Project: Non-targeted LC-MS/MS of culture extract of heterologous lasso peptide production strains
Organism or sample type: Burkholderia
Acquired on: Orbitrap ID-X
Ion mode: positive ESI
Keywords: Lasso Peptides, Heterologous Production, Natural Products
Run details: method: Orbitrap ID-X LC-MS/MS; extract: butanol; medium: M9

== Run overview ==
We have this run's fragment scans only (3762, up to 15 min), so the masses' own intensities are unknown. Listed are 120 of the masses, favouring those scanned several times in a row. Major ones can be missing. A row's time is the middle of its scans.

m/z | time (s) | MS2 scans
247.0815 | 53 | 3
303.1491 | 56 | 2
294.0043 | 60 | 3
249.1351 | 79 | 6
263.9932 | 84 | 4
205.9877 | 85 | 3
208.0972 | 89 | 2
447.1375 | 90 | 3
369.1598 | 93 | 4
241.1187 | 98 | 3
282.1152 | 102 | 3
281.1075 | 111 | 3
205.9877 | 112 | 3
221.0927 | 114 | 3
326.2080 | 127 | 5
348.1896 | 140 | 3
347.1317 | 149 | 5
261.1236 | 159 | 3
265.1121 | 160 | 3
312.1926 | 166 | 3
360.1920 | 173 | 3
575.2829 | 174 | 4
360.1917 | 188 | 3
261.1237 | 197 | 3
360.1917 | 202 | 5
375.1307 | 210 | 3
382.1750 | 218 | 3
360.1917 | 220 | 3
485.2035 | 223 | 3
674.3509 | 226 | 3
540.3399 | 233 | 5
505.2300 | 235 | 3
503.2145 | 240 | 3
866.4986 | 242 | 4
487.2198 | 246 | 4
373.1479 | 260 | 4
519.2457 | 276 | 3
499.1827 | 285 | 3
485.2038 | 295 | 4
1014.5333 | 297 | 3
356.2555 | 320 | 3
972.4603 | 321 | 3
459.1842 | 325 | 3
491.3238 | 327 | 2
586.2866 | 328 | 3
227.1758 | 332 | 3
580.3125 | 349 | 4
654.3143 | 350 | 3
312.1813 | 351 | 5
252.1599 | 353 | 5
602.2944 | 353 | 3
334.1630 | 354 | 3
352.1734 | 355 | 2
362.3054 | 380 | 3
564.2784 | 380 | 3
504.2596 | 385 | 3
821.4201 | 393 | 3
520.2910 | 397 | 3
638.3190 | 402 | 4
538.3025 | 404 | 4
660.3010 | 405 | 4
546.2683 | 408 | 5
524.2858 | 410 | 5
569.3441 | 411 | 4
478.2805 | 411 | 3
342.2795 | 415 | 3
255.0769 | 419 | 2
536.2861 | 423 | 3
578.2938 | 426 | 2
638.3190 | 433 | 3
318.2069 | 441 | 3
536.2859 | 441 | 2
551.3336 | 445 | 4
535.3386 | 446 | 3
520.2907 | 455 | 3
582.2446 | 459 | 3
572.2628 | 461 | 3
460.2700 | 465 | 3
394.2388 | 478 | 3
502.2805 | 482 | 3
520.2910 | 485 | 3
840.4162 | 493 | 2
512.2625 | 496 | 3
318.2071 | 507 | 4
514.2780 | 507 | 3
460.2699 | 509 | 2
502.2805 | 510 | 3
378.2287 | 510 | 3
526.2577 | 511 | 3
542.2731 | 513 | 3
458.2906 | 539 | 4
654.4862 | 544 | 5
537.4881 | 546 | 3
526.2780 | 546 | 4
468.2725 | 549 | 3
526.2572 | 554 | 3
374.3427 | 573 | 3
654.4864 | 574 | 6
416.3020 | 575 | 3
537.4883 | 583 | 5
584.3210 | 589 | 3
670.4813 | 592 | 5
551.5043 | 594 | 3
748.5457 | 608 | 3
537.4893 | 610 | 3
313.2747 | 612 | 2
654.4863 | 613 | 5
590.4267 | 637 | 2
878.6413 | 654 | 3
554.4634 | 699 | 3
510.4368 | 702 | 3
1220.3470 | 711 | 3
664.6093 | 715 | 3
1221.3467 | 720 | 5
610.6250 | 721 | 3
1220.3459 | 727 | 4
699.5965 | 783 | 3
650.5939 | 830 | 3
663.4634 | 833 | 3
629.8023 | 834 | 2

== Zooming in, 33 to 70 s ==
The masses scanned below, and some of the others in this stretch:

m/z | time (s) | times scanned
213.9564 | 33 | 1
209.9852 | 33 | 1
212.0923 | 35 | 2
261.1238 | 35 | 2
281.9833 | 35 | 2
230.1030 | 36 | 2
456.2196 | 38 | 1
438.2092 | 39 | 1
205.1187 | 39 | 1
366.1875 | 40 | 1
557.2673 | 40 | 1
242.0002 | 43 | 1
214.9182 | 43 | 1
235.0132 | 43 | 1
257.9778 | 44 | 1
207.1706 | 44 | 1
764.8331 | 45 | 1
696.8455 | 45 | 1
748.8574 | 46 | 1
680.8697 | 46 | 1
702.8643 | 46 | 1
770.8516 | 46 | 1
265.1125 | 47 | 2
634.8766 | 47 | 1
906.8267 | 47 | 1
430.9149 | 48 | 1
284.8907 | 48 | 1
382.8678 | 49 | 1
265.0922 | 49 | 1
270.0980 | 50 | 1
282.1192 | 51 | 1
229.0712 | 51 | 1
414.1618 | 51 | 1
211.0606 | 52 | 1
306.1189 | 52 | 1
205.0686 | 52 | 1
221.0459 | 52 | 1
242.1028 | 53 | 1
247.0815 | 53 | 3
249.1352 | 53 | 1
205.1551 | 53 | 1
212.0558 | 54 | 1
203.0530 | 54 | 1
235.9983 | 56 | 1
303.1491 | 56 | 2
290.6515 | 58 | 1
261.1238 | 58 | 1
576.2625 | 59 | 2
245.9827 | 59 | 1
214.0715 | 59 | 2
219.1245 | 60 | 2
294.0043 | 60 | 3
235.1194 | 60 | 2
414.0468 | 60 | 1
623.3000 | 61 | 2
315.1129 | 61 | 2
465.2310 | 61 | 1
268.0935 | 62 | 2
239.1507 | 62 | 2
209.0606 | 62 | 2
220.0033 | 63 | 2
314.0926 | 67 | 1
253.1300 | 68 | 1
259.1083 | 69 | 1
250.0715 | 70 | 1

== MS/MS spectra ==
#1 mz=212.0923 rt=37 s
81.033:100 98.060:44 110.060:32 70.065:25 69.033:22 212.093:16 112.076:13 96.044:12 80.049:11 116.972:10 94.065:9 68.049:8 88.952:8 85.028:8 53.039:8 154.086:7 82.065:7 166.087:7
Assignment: The ion is C10H14NO4+.
Assigned peaks:
- 53.039 = C4H5+
- 68.049 = C4H6N+
- 69.033 = C4H5O+
- 70.065 = C4H8N+
- 80.049 = C5H6N+
- 81.033 = C5H5O+
- 82.065 = C5H8N+
- 85.028 = C4H5O2+
- 94.065 = C6H8N+
- 96.044 = C5H6NO+
- 98.060 = C5H8NO+
- 110.060 = C6H8NO+
- 112.076 = C6H10NO+
- 154.086 = C8H12NO2+
- 166.087 = C9H12NO2+
- 212.093 = C10H14NO4+ precursor

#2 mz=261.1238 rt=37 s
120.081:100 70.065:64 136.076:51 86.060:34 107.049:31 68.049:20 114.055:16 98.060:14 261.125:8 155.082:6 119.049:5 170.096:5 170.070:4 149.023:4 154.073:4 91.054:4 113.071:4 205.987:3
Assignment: The ion is C14H17N2O3+. Likely class: Carboxylic acids and derivatives.
Assigned peaks:
- 68.049 = C4H6N+
- 70.065 = C4H8N+
- 86.060 = C4H8NO+
- 98.060 = C5H8NO+
- 107.049 = C7H7O+
- 114.055 = C5H8NO2+
- 119.049 = C8H7O+
- 120.081 = C8H10N+
- 136.076 = C8H10NO+
- 149.023 = C8H5O3+
- 155.082 = C7H11N2O2+
- 170.096 = C12H12N+
- 261.125 = C14H17N2O3+ precursor

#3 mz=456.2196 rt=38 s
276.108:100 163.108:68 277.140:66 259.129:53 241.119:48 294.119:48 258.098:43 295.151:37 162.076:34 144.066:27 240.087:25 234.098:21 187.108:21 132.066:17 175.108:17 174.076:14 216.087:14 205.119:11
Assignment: C17H34N3O11+; most likely C17H33N3O11 as [M+H]+. No structure assigned. Likely class: Organooxygen compounds.
Assigned peaks:
- 132.066 = C5H10NO3+
- 144.066 = C6H10NO3+
- 162.076 = C6H12NO4+
- 163.108 = C6H15N2O3+
- 174.076 = C7H12NO4+
- 175.108 = C7H15N2O3+
- 187.108 = C8H15N2O3+
- 205.119 = C8H17N2O4+
- 216.087 = C9H14NO5+
- 234.098 = C9H16NO6+
- 240.087 = C11H14NO5+
- 241.119 = C11H17N2O4+
- 259.129 = C11H19N2O5+
- 276.108 = C11H18NO7+
- 277.140 = C11H21N2O6+
- 294.119 = C11H20NO8+
- 295.151 = C11H23N2O7+

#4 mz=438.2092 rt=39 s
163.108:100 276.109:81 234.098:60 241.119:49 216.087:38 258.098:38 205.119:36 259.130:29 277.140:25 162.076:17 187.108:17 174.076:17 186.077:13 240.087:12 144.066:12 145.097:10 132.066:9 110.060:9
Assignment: Elutes with scan 3, and the two masses fit one molecule, C17H33N3O11, as [M+H]+ there and [M+H-H2O]+ here. The ion is then C17H32N3O10+.
Assigned peaks:
- 110.060 = C6H8NO+
- 132.066 = C5H10NO3+
- 144.066 = C6H10NO3+
- 145.097 = C6H13N2O2+
- 162.076 = C6H12NO4+
- 163.108 = C6H15N2O3+
- 174.076 = C7H12NO4+
- 186.077 = C8H12NO4+
- 187.108 = C8H15N2O3+
- 205.119 = C8H17N2O4+
- 216.087 = C9H14NO5+
- 234.098 = C9H16NO6+
- 240.087 = C11H14NO5+
- 241.119 = C11H17N2O4+
- 258.098 = C11H16NO6+
- 259.130 = C11H19N2O5+
- 277.140 = C11H21N2O6+

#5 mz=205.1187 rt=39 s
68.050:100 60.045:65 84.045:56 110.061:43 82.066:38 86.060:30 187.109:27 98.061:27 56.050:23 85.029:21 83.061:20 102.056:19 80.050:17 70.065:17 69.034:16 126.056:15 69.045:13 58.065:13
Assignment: The ion is C8H17N2O4+.
Assigned peaks:
- 56.050 = C3H6N+
- 58.065 = C3H8N+
- 60.045 = C2H6NO+
- 68.050 = C4H6N+
- 69.034 = C4H5O+
- 69.045 = C3H5N2+
- 70.065 = C4H8N+
- 80.050 = C5H6N+
- 82.066 = C5H8N+
- 83.061 = C4H7N2+
- 84.045 = C4H6NO+
- 85.029 = C4H5O2+
- 86.060 = C4H8NO+
- 98.061 = C5H8NO+
- 102.056 = C4H8NO2+
- 110.061 = C6H8NO+
- 126.056 = C6H8NO2+

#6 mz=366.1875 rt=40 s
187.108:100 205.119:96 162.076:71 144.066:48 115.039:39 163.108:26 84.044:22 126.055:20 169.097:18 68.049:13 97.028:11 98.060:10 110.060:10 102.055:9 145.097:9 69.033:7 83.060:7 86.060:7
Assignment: C14H28N3O8+; most likely C14H27N3O8 as [M+H]+. No structure assigned. Likely class: Organooxygen compounds.
Assigned peaks:
- 68.049 = C4H6N+
- 69.033 = C4H5O+
- 83.060 = C4H7N2+
- 84.044 = C4H6NO+
- 86.060 = C4H8NO+
- 97.028 = C5H5O2+
- 98.060 = C5H8NO+
- 102.055 = C4H8NO2+
- 110.060 = C6H8NO+
- 115.039 = C5H7O3+
- 126.055 = C6H8NO2+
- 144.066 = C6H10NO3+
- 145.097 = C6H13N2O2+
- 162.076 = C6H12NO4+
- 163.108 = C6H15N2O3+
- 169.097 = C8H13N2O2+
- 187.108 = C8H15N2O3+
- 205.119 = C8H17N2O4+

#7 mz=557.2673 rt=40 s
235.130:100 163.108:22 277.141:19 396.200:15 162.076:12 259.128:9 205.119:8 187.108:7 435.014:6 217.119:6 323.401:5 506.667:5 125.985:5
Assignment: C21H41N4O13+; most likely C21H40N4O13 as [M+H]+. No structure assigned. Likely class: Organooxygen compounds.
Assigned peaks:
- 162.076 = C6H12NO4+
- 163.108 = C6H15N2O3+
- 187.108 = C8H15N2O3+
- 205.119 = C8H17N2O4+
- 235.130 = C9H19N2O5+
- 259.128 = C11H19N2O5+
- 277.141 = C11H21N2O6+

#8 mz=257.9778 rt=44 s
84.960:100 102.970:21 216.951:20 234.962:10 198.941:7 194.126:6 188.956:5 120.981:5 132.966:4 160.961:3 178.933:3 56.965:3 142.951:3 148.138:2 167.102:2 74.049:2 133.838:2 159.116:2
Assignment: Likely inorganic or metal-containing ion.

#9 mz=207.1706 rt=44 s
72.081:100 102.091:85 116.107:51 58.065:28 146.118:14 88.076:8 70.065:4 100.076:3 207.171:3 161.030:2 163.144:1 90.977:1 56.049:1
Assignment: The ion is C9H23N2O3+. Likely class: Organonitrogen compounds.
Assigned peaks:
- 58.065 = C3H8N+
- 70.065 = C4H8N+
- 72.081 = C4H10N+
- 88.076 = C4H10NO+
- 102.091 = C5H12NO+
- 116.107 = C6H14NO+
- 146.118 = C7H16NO2+
- 207.171 = C9H23N2O3+ precursor

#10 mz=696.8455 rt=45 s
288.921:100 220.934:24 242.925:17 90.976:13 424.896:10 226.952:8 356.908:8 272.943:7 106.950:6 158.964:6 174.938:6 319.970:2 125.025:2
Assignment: Likely inorganic or metal-containing ion.

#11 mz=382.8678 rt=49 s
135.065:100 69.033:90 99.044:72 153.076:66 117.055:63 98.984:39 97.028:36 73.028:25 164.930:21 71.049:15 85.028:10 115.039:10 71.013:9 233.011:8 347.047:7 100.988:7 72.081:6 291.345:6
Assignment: Fragments with one fitting formula: 153.076 C5H13O5+, 135.065 C5H11O4+, 117.055 C5H9O3+, 115.039 C5H7O3+, 99.044 C5H7O2+, 97.028 C5H5O2+, 85.028 C4H5O2+, 73.028 C3H5O2+, 72.081 C4H10N+, 71.049 C4H7O+, 71.013 C3H3O2+, 69.033 C4H5O+.

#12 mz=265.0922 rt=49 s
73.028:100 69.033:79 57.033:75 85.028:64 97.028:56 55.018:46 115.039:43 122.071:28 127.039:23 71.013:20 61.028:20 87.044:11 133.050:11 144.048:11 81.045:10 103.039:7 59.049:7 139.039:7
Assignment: The ion is C10H17O8+.
Assigned peaks:
- 55.018 = C3H3O+
- 57.033 = C3H5O+
- 59.049 = C3H7O+
- 61.028 = C2H5O2+
- 69.033 = C4H5O+
- 71.013 = C3H3O2+
- 73.028 = C3H5O2+
- 85.028 = C4H5O2+
- 87.044 = C4H7O2+
- 97.028 = C5H5O2+
- 103.039 = C4H7O3+
- 115.039 = C5H7O3+
- 127.039 = C6H7O3+
- 133.050 = C5H9O4+
- 139.039 = C7H7O3+

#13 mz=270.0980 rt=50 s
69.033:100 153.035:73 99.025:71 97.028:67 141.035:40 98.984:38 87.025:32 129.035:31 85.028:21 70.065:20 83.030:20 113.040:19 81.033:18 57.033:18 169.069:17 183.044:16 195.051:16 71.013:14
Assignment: The ion is C12H16NO6+. Another ion of the same compound would help confirm this. Some main peaks are unassigned, so the spectrum may be mixed.

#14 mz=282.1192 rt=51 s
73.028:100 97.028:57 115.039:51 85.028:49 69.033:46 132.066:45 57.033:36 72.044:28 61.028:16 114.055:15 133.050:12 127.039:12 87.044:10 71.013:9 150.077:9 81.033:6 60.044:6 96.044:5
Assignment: The ion is C10H20NO8+. Likely class: Organooxygen compounds.
Assigned peaks:
- 57.033 = C3H5O+
- 60.044 = C2H6NO+
- 61.028 = C2H5O2+
- 69.033 = C4H5O+
- 71.013 = C3H3O2+
- 72.044 = C3H6NO+
- 73.028 = C3H5O2+
- 81.033 = C5H5O+
- 85.028 = C4H5O2+
- 87.044 = C4H7O2+
- 96.044 = C5H6NO+
- 97.028 = C5H5O2+
- 114.055 = C5H8NO2+
- 115.039 = C5H7O3+
- 127.039 = C6H7O3+
- 132.066 = C5H10NO3+
- 133.050 = C5H9O4+
- 150.077 = C5H12NO4+

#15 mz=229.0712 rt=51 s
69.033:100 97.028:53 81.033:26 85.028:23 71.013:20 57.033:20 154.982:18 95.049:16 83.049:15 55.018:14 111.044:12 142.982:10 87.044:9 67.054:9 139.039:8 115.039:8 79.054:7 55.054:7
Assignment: The ion is C10H13O6+.
Assigned peaks:
- 55.018 = C3H3O+
- 55.054 = C4H7+
- 57.033 = C3H5O+
- 67.054 = C5H7+
- 69.033 = C4H5O+
- 71.013 = C3H3O2+
- 79.054 = C6H7+
- 81.033 = C5H5O+
- 83.049 = C5H7O+
- 85.028 = C4H5O2+
- 87.044 = C4H7O2+
- 95.049 = C6H7O+
- 97.028 = C5H5O2+
- 111.044 = C6H7O2+
- 115.039 = C5H7O3+
- 139.039 = C7H7O3+

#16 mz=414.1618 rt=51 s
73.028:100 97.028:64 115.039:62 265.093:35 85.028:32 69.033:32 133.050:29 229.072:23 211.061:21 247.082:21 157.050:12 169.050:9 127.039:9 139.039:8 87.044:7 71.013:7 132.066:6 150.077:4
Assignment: C15H28NO12+; most likely C15H24O12 as [M+NH4]+. No structure assigned.
Assigned peaks:
- 69.033 = C4H5O+
- 71.013 = C3H3O2+
- 73.028 = C3H5O2+
- 85.028 = C4H5O2+
- 87.044 = C4H7O2+
- 97.028 = C5H5O2+
- 115.039 = C5H7O3+
- 127.039 = C6H7O3+
- 133.050 = C5H9O4+
- 139.039 = C7H7O3+
- 150.077 = C5H12NO4+
- 157.050 = C7H9O4+
- 169.050 = C8H9O4+
- 211.061 = C10H11O5+

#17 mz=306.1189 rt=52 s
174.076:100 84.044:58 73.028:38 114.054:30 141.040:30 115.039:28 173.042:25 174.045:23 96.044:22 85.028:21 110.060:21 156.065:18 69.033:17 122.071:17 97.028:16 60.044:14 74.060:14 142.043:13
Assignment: The ion is C12H20NO8+.
Assigned peaks:
- 60.044 = C2H6NO+
- 69.033 = C4H5O+
- 73.028 = C3H5O2+
- 74.060 = C3H8NO+
- 84.044 = C4H6NO+
- 85.028 = C4H5O2+
- 96.044 = C5H6NO+
- 97.028 = C5H5O2+
- 110.060 = C6H8NO+
- 114.054 = C5H8NO2+
- 115.039 = C5H7O3+
- 141.040 = C3H9O6+
- 156.065 = C7H10NO3+
- 174.076 = C7H12NO4+

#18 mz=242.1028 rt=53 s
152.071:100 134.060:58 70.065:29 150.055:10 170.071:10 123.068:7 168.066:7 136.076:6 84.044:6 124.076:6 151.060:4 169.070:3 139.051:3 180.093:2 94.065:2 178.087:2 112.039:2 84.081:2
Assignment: C11H16NO5+; most likely C11H15NO5 as [M+H]+. No structure assigned.
Assigned peaks:
- 70.065 = C4H8N+
- 84.044 = C4H6NO+
- 124.076 = C7H10NO+
- 134.060 = C8H8NO+
- 136.076 = C8H10NO+
- 150.055 = C8H8NO2+
- 152.071 = C8H10NO2+
- 168.066 = C8H10NO3+
Possible structures for C11H15NO5 [M+H]+ (probability):
- Cc1ncc(COC(=O)C(C)O)c(CO)c1O (0.42)
- C=C1C(C(=O)O)=NC(C(C(=O)O)C(C)O)C1C (0.07)
- Cc1cc(C2OC(CO)C(O)C2O)c[nH]c1=O (0.03)
- Cc1ncc(CO)c(COC(=O)C(C)O)c1O (in silico) (0.03)
- other (0.45)

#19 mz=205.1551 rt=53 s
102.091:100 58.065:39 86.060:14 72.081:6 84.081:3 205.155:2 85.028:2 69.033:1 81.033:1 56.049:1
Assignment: The ion is C9H21N2O3+.
Assigned peaks:
- 58.065 = C3H8N+
- 72.081 = C4H10N+
- 86.060 = C4H8NO+
- 102.091 = C5H12NO+
- 205.155 = C9H21N2O3+ precursor

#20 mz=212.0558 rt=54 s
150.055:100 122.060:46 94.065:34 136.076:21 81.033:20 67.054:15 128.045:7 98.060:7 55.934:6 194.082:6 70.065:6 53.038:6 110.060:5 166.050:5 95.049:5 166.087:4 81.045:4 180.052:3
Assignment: C9H10NO5+; most likely C9H9NO5 as [M+H]+. No structure assigned.
Assigned peaks:
- 53.038 = C4H5+
- 67.054 = C5H7+
- 81.033 = C5H5O+
- 94.065 = C6H8N+
- 95.049 = C6H7O+
- 98.060 = C5H8NO+
- 110.060 = C6H8NO+
- 122.060 = C7H8NO+
- 150.055 = C8H8NO2+
- 166.050 = C8H8NO3+

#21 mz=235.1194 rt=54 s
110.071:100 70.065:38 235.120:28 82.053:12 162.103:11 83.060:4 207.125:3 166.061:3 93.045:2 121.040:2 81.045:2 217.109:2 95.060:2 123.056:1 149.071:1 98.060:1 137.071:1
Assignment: [M+H]+, C11H14N4O2, O=C1NC(Cc2cnc[nH]2)C(=O)N2CCCC12, Cyclo(his-pro) [level 2]. (Carboxylic acids and derivatives).
Assigned peaks:
- 70.065 = C4H8N+
- 81.045 = C4H5N2+
- 83.060 = C4H7N2+
- 93.045 = C5H5N2+
- 95.060 = C5H7N2+
- 98.060 = C5H8NO+
- 110.071 = C5H8N3+
- 121.040 = C6H5N2O+
- 123.056 = C6H7N2O+
- 137.071 = C7H9N2O+
- 149.071 = C8H9N2O+
- 162.103 = C9H12N3+
- 166.061 = C7H8N3O2+
- 207.125 = C10H15N4O+
- 217.109 = C11H13N4O+
- 235.120 = C11H15N4O2+ precursor

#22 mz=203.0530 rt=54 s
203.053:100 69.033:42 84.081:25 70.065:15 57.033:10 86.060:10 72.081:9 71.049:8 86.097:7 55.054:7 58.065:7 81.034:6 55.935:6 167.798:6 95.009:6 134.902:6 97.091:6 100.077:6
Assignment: Fragments with one fitting formula: 71.049 C4H7O+, 69.033 C4H5O+, 57.033 C3H5O+.

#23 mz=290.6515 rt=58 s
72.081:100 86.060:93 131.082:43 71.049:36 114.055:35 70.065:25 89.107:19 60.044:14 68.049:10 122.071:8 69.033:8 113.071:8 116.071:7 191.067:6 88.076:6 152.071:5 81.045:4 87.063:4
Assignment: Fragments with one fitting formula: 89.107 C4H13N2+, 88.076 C4H10NO+, 86.060 C4H8NO+, 72.081 C4H10N+, 71.049 C4H7O+, 70.065 C4H8N+, 69.033 C4H5O+, 68.049 C4H6N+, 60.044 C2H6NO+. Possible markers: 70.065 (proline immonium).

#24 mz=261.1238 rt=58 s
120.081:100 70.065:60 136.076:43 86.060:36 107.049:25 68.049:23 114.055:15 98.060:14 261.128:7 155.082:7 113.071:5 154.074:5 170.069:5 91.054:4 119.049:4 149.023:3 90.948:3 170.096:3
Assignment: C14H17N2O3+; most likely C14H16N2O3 as [M+H]+. No structure assigned. Likely class: Carboxylic acids and derivatives.
Assigned peaks:
- 68.049 = C4H6N+
- 70.065 = C4H8N+
- 86.060 = C4H8NO+
- 91.054 = C7H7+
- 98.060 = C5H8NO+
- 107.049 = C7H7O+
- 113.071 = C5H9N2O+
- 114.055 = C5H8NO2+
- 119.049 = C8H7O+
- 120.081 = C8H10N+
- 136.076 = C8H10NO+
- 155.082 = C7H11N2O2+

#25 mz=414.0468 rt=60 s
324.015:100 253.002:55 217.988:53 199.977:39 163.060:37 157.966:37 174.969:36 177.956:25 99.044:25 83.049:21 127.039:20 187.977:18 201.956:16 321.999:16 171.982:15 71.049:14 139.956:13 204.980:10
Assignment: Likely inorganic or metal-containing ion.

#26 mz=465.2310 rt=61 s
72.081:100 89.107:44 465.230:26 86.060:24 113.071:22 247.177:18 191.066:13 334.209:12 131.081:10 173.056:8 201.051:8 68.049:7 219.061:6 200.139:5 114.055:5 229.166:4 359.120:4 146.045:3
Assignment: C17H33N6O9+; most likely C17H32N6O9 as [M+H]+. No structure assigned. Likely class: Carboxylic acids and derivatives.
Assigned peaks:
- 68.049 = C4H6N+
- 72.081 = C4H10N+
- 86.060 = C4H8NO+
- 89.107 = C4H13N2+
- 113.071 = C5H9N2O+
- 114.055 = C5H8NO2+
- 131.081 = C5H11N2O2+
- 173.056 = C6H9N2O4+
- 191.066 = C6H11N2O5+
- 200.139 = C9H18N3O2+
- 201.051 = C7H9N2O5+
- 219.061 = C7H11N2O6+
- 229.166 = C10H21N4O2+
- 247.177 = C10H23N4O3+
- 334.209 = C13H28N5O5+
- 465.230 = C17H33N6O9+ precursor
Possible structures for C17H32N6O9 [M+H]+ (probability):
- NCCCCNC(=O)C(CCCN(O)C=O)NC(=O)C(CO)NC(=O)C(N)C(O)C(=O)O (in silico) (0.17)
- other (0.83)

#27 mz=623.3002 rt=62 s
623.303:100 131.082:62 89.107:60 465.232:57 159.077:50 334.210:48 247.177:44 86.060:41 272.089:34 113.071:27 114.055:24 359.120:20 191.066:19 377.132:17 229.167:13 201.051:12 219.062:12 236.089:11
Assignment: C23H43N8O12+; most likely C23H42N8O12 as [M+H]+. No structure assigned. Likely class: Carboxylic acids and derivatives.
Assigned peaks:
- 86.060 = C4H8NO+
- 89.107 = C4H13N2+
- 113.071 = C5H9N2O+
- 114.055 = C5H8NO2+
- 131.082 = C5H11N2O2+
- 159.077 = C6H11N2O3+
- 191.066 = C6H11N2O5+
- 201.051 = C7H9N2O5+
- 236.089 = C8H10N7O2+
- 247.177 = C10H23N4O3+
- 272.089 = C11H10N7O2+
- 359.120 = C13H19N4O8+
- 623.303 = C23H43N8O12+ precursor
Possible structures for C23H42N8O12 [M+H]+ (probability):
- Malleobactin X, NCCCCNC(=O)C(CCCN(O)C=O)NC(=O)C(CO)NC(=O)C(NC(=O)C(N)CCCN(O)C=O)C(O)C(=O)O (0.18)
- Malleobactin B, NCCCCNC(=O)C(CCCN(O)C=O)NC(=O)C(CO)NC(=O)C(NC(=O)C(CCCNO)NC=O)C(O)C(=O)O (0.15)
- other (0.67)

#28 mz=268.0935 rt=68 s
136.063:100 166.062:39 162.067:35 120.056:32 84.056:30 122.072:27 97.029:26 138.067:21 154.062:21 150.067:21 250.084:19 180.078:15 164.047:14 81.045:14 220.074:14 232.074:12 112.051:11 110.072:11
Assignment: Formula only (level 4): C11H13N3O5, [M+H]+.
Assigned peaks:
- 81.045 = C4H5N2+
- 84.056 = C3H6N3+
- 97.029 = C5H5O2+
- 110.072 = C5H8N3+
- 112.051 = C4H6N3O+
- 120.056 = C6H6N3+
- 122.072 = C6H8N3+
- 136.063 = C7H8N2O+•
- 150.067 = C9H10O2+•
- 154.062 = C8H10O3+•
- 162.067 = C10H10O2+•
- 164.047 = C9H8O3+•
- 166.062 = C9H10O3+•
- 180.078 = C10H12O3+•

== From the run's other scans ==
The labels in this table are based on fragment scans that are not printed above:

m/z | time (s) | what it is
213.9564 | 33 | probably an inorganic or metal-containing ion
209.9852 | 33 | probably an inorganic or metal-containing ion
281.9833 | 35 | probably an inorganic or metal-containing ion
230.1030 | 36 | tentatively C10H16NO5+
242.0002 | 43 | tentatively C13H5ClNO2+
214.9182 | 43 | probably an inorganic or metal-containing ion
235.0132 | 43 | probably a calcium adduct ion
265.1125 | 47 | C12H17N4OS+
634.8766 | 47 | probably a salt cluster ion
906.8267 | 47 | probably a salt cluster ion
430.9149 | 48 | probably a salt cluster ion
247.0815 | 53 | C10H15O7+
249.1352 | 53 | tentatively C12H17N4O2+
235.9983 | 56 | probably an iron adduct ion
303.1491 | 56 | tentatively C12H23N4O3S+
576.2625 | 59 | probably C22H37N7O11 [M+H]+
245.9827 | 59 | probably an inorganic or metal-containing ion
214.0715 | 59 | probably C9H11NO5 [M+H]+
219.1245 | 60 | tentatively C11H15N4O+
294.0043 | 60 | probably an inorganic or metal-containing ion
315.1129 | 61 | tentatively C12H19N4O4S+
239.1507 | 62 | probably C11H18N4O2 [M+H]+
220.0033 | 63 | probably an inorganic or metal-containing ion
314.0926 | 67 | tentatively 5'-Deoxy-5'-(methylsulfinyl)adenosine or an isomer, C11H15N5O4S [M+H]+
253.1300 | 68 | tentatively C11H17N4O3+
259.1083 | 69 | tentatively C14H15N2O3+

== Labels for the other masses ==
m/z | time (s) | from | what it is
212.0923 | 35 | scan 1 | C10H14NO4+
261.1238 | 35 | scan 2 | C14H17N2O3+
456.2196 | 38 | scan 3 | probably C17H33N3O11 [M+H]+
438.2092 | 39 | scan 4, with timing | probably [M+H-H2O]+ of the molecule that gives 456.2196 (C17H33N3O11)
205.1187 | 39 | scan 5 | C8H17N2O4+
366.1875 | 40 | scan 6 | probably C14H27N3O8 [M+H]+
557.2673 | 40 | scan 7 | probably C21H40N4O13 [M+H]+
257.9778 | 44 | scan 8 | probably an inorganic or metal-containing ion
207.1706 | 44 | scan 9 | C9H23N2O3+
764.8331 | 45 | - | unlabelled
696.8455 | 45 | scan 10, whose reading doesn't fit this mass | unlabelled
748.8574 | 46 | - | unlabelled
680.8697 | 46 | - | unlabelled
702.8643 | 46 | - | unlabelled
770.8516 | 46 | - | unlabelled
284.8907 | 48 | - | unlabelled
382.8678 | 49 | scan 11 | unlabelled
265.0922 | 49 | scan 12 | C10H17O8+
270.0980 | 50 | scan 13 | probably C12H16NO6+ (the spectrum may be mixed)
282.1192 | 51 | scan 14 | C10H20NO8+
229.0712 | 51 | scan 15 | C10H13O6+
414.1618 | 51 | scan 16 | probably C15H24O12 [M+NH4]+
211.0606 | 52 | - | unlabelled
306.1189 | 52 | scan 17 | C12H20NO8+
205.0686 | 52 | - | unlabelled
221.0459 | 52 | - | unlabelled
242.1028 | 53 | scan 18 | probably C11H15NO5 [M+H]+
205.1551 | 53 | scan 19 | C9H21N2O3+
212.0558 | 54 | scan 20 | probably C9H9NO5 [M+H]+
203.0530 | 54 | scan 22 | unlabelled
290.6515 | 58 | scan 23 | unlabelled
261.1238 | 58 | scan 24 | probably C14H16N2O3 [M+H]+
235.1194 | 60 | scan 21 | putatively Cyclo(his-pro), C11H14N4O2 [M+H]+
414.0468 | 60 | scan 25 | probably an inorganic or metal-containing ion
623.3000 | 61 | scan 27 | probably C23H42N8O12 [M+H]+
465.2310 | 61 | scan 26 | probably C17H32N6O9 [M+H]+
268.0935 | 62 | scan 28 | probably C11H13N3O5 [M+H]+
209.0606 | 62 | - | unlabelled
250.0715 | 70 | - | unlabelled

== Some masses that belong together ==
- At 38 s, 2 masses probably come from one molecule, C17H33N3O11: 456.2196 [M+H]+ and 438.2092 [M+H-H2O]+.